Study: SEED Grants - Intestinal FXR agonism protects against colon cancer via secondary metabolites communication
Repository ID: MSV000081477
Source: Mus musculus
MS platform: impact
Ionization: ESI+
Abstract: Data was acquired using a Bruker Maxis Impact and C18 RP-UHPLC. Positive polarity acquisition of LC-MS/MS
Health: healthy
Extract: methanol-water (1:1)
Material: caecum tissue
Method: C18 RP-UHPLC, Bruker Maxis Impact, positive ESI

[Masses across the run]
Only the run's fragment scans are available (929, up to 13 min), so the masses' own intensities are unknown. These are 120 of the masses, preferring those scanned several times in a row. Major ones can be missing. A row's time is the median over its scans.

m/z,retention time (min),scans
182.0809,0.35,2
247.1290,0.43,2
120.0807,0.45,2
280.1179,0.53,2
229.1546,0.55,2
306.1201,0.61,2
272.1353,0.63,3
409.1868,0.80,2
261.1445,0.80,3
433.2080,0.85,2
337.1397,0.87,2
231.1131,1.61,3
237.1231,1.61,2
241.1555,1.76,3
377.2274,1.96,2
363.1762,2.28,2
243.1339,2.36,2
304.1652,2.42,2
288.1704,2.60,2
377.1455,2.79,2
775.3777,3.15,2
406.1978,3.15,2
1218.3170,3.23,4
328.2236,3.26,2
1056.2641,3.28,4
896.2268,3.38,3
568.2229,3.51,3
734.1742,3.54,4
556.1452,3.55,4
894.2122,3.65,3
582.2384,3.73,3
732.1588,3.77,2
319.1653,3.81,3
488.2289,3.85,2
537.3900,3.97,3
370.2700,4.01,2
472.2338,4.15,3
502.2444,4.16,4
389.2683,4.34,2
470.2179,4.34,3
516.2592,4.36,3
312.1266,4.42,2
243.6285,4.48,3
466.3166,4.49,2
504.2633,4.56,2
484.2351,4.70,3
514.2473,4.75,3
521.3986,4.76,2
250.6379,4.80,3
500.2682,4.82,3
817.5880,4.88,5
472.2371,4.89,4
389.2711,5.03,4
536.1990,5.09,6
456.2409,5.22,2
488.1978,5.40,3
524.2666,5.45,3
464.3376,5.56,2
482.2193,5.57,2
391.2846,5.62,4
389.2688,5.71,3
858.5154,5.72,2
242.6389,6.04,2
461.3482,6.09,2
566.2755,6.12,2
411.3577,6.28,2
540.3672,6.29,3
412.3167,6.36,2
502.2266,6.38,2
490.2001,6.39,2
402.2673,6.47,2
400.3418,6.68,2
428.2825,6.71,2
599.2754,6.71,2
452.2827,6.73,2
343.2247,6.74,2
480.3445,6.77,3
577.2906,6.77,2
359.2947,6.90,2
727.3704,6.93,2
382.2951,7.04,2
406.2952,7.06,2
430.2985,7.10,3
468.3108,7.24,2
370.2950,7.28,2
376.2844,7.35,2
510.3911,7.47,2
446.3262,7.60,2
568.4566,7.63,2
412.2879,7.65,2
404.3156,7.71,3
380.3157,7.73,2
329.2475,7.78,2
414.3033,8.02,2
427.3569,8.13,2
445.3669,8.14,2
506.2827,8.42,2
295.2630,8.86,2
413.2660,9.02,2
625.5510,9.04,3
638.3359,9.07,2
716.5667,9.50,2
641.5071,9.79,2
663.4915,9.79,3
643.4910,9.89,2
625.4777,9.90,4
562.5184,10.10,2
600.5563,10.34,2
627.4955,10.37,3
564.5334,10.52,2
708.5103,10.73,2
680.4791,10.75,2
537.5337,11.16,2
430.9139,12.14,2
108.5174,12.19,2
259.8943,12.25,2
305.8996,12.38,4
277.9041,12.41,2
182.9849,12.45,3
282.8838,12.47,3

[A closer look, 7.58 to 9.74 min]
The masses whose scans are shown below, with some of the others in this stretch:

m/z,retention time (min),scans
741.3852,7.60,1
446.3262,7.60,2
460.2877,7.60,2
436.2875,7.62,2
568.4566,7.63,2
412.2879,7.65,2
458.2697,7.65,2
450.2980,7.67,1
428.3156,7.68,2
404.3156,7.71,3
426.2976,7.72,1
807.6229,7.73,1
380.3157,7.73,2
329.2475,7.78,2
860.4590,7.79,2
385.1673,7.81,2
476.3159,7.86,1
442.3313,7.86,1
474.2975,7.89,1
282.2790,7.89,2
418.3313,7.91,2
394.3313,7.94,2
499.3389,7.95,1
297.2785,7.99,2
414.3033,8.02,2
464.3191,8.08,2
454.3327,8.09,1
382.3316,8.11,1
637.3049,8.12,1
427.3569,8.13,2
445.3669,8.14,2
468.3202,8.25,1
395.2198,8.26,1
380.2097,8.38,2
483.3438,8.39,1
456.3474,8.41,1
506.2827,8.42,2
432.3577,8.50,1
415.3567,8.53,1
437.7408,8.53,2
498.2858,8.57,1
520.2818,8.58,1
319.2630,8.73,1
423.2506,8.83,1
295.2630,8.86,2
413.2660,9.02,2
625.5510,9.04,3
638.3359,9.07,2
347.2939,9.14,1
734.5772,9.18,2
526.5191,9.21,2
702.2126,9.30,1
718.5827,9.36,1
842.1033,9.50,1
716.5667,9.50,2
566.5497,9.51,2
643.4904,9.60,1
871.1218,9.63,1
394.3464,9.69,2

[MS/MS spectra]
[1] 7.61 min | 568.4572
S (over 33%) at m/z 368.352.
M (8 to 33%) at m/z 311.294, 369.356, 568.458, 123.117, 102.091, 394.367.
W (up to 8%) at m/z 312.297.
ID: Ion C33H62NO6+, likely [M+H]+ of C33H61NO6; structure open. Estimated probability 0.85.
Chance of each structure for C33H61NO6 [M+H]+: CCCCCCCCCCCCCCCCCC(=O)OCCN1C(C)(C)CC(OC(=O)CCC(=O)O)CC1(C)C (in silico) (21%); other (79%)
Assigned peaks: 102.091 = C5H12NO+; 123.117 = C9H15+; 311.294 = C20H39O2+; 368.352 = C23H46NO2+; 394.367 = C25H48NO2+; 568.458 = precursor

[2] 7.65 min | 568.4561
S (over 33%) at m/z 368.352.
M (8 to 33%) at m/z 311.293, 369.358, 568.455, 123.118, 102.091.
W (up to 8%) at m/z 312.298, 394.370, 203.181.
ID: Ion C33H62NO6+, likely [M+H]+ of C33H61NO6; structure open. Estimated probability 0.83.
Chance of each structure for C33H61NO6 [M+H]+: CCCCCCCCCCCCCCCCCC(=O)OCCN1C(C)(C)CC(OC(=O)CCC(=O)O)CC1(C)C (in silico) (21%); other (79%)
Assigned peaks: 102.091 = C5H12NO+; 311.293 = C20H39O2+; 368.352 = C23H46NO2+; 568.455 = precursor

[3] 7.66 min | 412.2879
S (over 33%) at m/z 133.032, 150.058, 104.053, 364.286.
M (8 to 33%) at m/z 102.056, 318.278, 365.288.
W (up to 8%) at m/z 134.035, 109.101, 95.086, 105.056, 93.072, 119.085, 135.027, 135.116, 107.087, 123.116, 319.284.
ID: A weak lead: FA 18:2 amide of methionine, C23H41NO3S, [M+H]+. Estimated probability 0.60.
Assigned peaks: 95.086 = C7H11+; 104.053 = C4H10NS+; 109.101 = C8H13+; 119.085 = C9H11+; 123.116 = C9H15+; 133.032 = C5H9O2S+; 135.027 = C8H7S+; 135.116 = C10H15+; 150.058 = C5H12NO2S+; 318.278 = C21H36NO+ (C2H6O2S lost); 364.286 = C22H38NO3+ (CH4S lost)

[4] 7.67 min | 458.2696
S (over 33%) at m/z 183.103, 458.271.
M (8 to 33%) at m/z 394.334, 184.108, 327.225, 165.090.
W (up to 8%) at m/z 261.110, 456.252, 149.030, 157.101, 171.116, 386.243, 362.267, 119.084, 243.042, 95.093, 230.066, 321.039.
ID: The ion is C25H41NNaO3S+. This ion alone may not settle the call.

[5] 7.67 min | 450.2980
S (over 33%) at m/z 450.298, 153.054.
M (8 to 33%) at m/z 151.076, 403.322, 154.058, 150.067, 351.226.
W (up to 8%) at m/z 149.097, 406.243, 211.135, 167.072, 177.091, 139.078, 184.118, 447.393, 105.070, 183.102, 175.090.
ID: Ion formula probably C29H40NO3+. This scan alone may not settle the call. Estimated probability 0.60.
Assigned peaks: 105.070 = C8H9+; 149.097 = C10H13O+; 150.067 = C9H10O2+•; 151.076 = C9H11O2+; 153.054 = C8H9O3+; 177.091 = C11H13O2+; 183.102 = C10H15O3+; 450.298 = precursor

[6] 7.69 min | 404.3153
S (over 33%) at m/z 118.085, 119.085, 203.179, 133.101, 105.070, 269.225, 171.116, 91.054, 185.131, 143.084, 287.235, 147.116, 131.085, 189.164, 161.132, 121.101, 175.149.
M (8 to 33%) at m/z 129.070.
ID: The ion is C25H42NO3+. Estimated probability 1.00.
Assigned peaks: 91.054 = C7H7+; 105.070 = C8H9+; 119.085 = C9H11+; 121.101 = C9H13+; 129.070 = C10H9+; 131.085 = C10H11+; 133.101 = C10H13+; 147.116 = C11H15+; 161.132 = C12H17+; 171.116 = C13H15+; 185.131 = C14H17+; 189.164 = C14H21+; 203.179 = C15H23+

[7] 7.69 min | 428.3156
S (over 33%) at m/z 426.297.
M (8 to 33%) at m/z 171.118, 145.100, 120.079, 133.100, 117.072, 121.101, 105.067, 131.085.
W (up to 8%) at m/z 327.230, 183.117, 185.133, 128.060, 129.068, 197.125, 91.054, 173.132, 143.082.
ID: The ion is C27H42NO3+.

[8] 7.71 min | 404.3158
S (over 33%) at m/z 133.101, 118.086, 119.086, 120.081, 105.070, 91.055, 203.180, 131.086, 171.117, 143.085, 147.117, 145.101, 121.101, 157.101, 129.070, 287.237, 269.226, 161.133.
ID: [M+H]+ of C25H41NO3; probably Phe-C16:0, CCCCCCCCCCCCCCCC(=O)NC(Cc1ccccc1)C(=O)O or a near isomer. Estimated probability 0.74.
Chance of each structure for C25H41NO3 [M+H]+: Phe-C16:0, CCCCCCCCCCCCCCCC(=O)NC(Cc1ccccc1)C(=O)O (24%); other (76%)
Assigned peaks: 91.055 = C7H7+; 105.070 = C8H9+; 118.086 = C5H12NO2+; 119.086 = C9H11+; 120.081 = C8H10N+; 121.101 = C9H13+; 129.070 = C10H9+; 131.086 = C10H11+; 133.101 = C10H13+; 143.085 = C11H11+; 145.101 = C11H13+; 147.117 = C11H15+; 157.101 = C12H13+; 161.133 = C12H17+; 171.117 = C13H15+; 203.180 = C15H23+; 269.226 = C20H29+; 287.237 = C20H31O+

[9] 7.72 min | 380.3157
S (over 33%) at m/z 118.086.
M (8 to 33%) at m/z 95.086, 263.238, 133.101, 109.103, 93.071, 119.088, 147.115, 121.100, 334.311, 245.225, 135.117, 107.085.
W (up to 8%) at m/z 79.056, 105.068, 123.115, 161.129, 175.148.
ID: A weak lead: FA 18:2 amide of valine, C23H41NO3, [M+H]+. This scan alone may not settle the call. Estimated probability 0.55.
Assigned peaks: 95.086 = C7H11+; 107.085 = C8H11+; 118.086 = C5H12NO2+; 133.101 = C10H13+; 135.117 = C10H15+; 175.148 = C13H19+; 334.311 = C22H40NO+ (CH2O2 lost)

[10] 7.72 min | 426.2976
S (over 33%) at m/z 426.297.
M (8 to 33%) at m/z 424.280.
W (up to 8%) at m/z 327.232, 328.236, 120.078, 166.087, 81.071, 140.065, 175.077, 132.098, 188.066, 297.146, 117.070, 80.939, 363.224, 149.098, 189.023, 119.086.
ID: Appears at about the same time as scan 8, and together they fit one molecule, C25H41NO3, as [M+H]+ there and [M+Na]+ here. So this ion is probably C25H41NNaO3+.

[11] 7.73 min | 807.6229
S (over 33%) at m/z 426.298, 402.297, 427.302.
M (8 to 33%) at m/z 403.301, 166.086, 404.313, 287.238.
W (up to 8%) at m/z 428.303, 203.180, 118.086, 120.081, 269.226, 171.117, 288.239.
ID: Ion formula probably C50H83N2O6+. This ion alone may not settle the call. Estimated probability 0.79.
Assigned peaks: 118.086 = C5H12NO2+; 120.081 = C8H10N+; 166.086 = C9H12NO2+; 203.180 = C15H23+; 269.226 = C20H29+; 426.298 = C27H40NO3+

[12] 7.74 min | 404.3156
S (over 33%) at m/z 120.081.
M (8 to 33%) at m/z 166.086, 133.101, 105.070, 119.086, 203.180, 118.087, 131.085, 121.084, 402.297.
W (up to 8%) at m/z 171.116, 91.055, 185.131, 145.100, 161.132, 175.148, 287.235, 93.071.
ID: [M+H]+ of C25H41NO3; probably Phe-C16:0, CCCCCCCCCCCCCCCC(=O)NC(Cc1ccccc1)C(=O)O or a near isomer. Estimated probability 0.73. Likely class: Carboxylic acids and derivatives.
Chance of each structure for C25H41NO3 [M+H]+: Phe-C16:0, CCCCCCCCCCCCCCCC(=O)NC(Cc1ccccc1)C(=O)O (24%); other (76%)
Assigned peaks: 91.055 = C7H7+; 105.070 = C8H9+; 118.087 = C5H12NO2+; 119.086 = C9H11+; 120.081 = C8H10N+; 131.085 = C10H11+; 133.101 = C10H13+; 145.100 = C11H13+; 161.132 = C12H17+; 166.086 = C9H12NO2+; 171.116 = C13H15+; 175.148 = C13H19+; 185.131 = C14H17+; 203.180 = C15H23+

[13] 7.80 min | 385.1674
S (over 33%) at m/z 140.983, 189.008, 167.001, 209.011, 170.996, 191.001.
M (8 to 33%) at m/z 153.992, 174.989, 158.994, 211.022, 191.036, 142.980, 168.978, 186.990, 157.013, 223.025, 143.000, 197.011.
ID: Likely metal adduct ion. Estimated probability 0.65.

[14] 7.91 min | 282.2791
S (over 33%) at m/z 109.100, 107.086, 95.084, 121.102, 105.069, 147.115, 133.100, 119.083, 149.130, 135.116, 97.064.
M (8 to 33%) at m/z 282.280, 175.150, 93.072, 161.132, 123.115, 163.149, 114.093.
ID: The ion is C18H36NO+.

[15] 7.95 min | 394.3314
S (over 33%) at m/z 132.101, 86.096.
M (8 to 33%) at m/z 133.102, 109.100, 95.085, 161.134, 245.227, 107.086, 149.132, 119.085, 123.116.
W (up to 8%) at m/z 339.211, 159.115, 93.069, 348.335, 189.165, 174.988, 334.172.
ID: The ion is C24H44NO3+. This scan alone may not settle the call.

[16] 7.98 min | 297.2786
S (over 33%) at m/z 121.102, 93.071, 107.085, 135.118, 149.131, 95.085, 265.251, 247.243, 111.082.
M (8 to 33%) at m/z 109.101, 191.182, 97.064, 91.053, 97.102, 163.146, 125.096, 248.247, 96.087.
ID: The ion is C19H37O2+. This scan alone may not settle the call.

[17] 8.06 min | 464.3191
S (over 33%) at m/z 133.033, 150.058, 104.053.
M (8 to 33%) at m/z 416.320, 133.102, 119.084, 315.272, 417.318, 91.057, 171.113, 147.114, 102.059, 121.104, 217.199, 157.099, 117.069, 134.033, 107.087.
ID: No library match. No confident formula. Low-mass fragments fit 117.069 C9H9+.

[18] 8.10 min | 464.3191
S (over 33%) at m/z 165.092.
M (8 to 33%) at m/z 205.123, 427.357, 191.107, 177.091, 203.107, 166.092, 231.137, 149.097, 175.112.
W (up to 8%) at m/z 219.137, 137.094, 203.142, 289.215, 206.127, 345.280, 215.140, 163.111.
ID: The ion is C27H46NO3S+. Estimated probability 0.97. Likely class: Carboxylic acids and derivatives. This scan alone may not settle the call.
Assigned peaks: 163.111 = C11H15O+; 165.092 = C10H13O2+; 175.112 = C12H15O+; 177.091 = C11H13O2+; 191.107 = C12H15O2+; 203.107 = C13H15O2+; 203.142 = C14H19O+; 205.123 = C13H17O2+; 219.137 = C14H19O2+; 231.137 = C15H19O2+; 289.215 = C19H29O2+; 345.280 = C23H37O2+

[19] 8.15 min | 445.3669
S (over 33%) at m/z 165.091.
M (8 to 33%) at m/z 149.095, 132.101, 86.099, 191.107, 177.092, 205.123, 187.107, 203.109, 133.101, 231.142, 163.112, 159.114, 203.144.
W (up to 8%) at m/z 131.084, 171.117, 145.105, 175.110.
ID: Ion C29H49O3+, likely [M+H]+ of C29H48O3; structure open. Estimated probability 0.76. Likely class: Prenol lipids.
Assigned peaks: 133.101 = C10H13+; 149.095 = C10H13O+; 163.112 = C11H15O+; 165.091 = C10H13O2+; 171.117 = C13H15+; 177.092 = C11H13O2+; 191.107 = C12H15O2+

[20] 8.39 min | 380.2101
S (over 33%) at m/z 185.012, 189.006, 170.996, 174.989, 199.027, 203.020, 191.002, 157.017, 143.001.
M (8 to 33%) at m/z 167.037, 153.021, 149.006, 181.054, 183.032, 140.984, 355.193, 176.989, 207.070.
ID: Likely metal adduct ion. Estimated probability 0.60.

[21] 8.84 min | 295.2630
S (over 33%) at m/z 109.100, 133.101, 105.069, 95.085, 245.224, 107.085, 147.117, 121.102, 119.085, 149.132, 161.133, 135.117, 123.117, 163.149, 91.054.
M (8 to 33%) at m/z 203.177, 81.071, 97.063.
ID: The ion is C19H35O2+. Estimated probability 1.00. Likely class: Fatty Acyls.
Assigned peaks: 91.054 = C7H7+; 95.085 = C7H11+; 105.069 = C8H9+; 107.085 = C8H11+; 119.085 = C9H11+; 121.102 = C9H13+; 123.117 = C9H15+; 133.101 = C10H13+; 135.117 = C10H15+; 147.117 = C11H15+; 149.132 = C11H17+; 161.133 = C12H17+

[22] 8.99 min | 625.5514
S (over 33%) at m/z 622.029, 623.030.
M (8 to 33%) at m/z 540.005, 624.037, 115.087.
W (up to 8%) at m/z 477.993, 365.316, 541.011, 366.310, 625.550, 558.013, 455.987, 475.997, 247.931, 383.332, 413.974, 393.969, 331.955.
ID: The ion is C37H73N2O5+. Much of the strong signal is not assigned to this ion.

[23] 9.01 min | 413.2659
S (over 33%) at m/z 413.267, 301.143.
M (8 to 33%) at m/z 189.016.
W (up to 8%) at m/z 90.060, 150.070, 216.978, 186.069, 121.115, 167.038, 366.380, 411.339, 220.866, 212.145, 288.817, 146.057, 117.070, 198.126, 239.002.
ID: The ion is C24H38NaO4+.

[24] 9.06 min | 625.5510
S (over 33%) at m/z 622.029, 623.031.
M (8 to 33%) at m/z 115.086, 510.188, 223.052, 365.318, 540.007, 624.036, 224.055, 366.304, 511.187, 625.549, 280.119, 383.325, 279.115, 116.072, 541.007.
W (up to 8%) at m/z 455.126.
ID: Ion formula probably C37H73N2O5+. This scan alone may not settle the call. Much of the strong signal is not assigned to this ion.

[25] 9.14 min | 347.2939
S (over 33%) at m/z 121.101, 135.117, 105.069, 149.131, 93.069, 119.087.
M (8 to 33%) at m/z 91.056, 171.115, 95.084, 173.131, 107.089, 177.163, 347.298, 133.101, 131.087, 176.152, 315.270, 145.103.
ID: Ion formula probably C23H39O2+. This scan alone may not settle the call.

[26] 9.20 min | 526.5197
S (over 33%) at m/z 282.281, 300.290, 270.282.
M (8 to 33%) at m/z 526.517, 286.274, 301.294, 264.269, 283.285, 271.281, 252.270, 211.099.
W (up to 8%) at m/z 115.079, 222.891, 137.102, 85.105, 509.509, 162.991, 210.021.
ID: Ion formula probably C33H68NO3+.

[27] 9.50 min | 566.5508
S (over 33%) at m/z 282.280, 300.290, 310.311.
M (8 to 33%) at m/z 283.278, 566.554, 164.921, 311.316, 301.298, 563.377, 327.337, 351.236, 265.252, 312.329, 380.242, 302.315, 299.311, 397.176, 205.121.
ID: The ion is C36H72NO3+.

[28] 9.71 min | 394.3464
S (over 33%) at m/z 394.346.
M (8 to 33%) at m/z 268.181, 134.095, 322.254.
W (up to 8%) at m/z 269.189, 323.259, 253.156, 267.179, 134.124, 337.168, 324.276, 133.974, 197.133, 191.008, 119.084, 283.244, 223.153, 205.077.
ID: Ion formula probably C28H44N+.

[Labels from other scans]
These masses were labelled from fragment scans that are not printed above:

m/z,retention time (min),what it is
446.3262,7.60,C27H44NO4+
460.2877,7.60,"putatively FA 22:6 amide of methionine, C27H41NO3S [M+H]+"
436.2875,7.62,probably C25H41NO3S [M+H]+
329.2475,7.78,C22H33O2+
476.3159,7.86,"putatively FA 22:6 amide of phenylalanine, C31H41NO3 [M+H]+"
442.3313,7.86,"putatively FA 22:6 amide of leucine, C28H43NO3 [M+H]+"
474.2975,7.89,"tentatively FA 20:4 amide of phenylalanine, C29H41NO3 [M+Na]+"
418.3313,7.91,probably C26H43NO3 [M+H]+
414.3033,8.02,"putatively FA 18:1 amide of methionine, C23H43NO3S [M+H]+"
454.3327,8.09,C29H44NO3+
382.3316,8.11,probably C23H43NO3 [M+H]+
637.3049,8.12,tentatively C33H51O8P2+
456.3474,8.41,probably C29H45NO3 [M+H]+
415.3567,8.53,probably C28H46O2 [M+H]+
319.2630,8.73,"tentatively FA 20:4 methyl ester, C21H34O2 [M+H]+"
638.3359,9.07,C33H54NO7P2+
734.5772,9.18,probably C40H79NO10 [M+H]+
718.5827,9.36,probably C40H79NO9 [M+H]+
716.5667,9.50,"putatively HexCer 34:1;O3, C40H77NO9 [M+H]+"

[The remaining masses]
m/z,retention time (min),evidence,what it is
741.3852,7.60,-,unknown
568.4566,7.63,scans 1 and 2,probably C33H61NO6 [M+H]+
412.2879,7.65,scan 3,"tentatively FA 18:2 amide of methionine, C23H41NO3S [M+H]+"
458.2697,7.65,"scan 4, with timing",probably [M+Na]+ of the molecule that gives 436.2875 (C25H41NO3S)
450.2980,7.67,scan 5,tentatively C29H40NO3+
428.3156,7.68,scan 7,probably C27H42NO3+
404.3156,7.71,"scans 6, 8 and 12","likely Phe-C16:0 or an isomer, C25H41NO3 [M+H]+"
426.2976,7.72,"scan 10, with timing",probably [M+Na]+ of the molecule that gives 404.3156 (likely Phe-C16:0 or an isomer)
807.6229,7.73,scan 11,tentatively C50H83N2O6+
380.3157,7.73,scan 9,"tentatively FA 18:2 amide of valine, C23H41NO3 [M+H]+"
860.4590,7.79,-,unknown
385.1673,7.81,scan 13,probably a metal adduct ion
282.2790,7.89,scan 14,probably C18H36NO+
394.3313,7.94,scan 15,probably C24H44NO3+
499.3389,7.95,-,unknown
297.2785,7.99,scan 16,probably C19H37O2+
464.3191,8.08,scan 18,probably C27H46NO3S+
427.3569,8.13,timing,probably [M+H-H2O]+ of the molecule that gives 445.3669 (C29H48O3)
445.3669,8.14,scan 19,probably C29H48O3 [M+H]+
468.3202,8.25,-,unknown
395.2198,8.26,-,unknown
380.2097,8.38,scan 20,probably a metal adduct ion
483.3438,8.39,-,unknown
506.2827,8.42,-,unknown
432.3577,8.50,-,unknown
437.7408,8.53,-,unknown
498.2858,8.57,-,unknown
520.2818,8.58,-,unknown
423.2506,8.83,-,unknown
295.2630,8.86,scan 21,C19H35O2+
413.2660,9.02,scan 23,probably C24H38NaO4+
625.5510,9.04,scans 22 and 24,probably C37H73N2O5+ (the spectrum may be mixed)
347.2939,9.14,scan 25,tentatively C23H39O2+
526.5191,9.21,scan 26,tentatively C33H68NO3+
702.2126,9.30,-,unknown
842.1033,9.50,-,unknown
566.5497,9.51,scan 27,probably C36H72NO3+
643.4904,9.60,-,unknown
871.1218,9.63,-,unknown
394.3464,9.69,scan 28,tentatively C28H44N+

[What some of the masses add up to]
- At 7.62 min, 2 masses probably come from one molecule, C25H41NO3S: 436.2875 [M+H]+ and 458.2697 [M+Na]+.
- At 7.71 min, 2 masses probably come from one molecule, likely Phe-C16:0 or an isomer (C25H41NO3): 404.3156 [M+H]+ and 426.2976 [M+Na]+.
- At 8.14 min, 2 masses probably come from one molecule, C29H48O3: 445.3669 [M+H]+ and 427.3569 [M+H-H2O]+.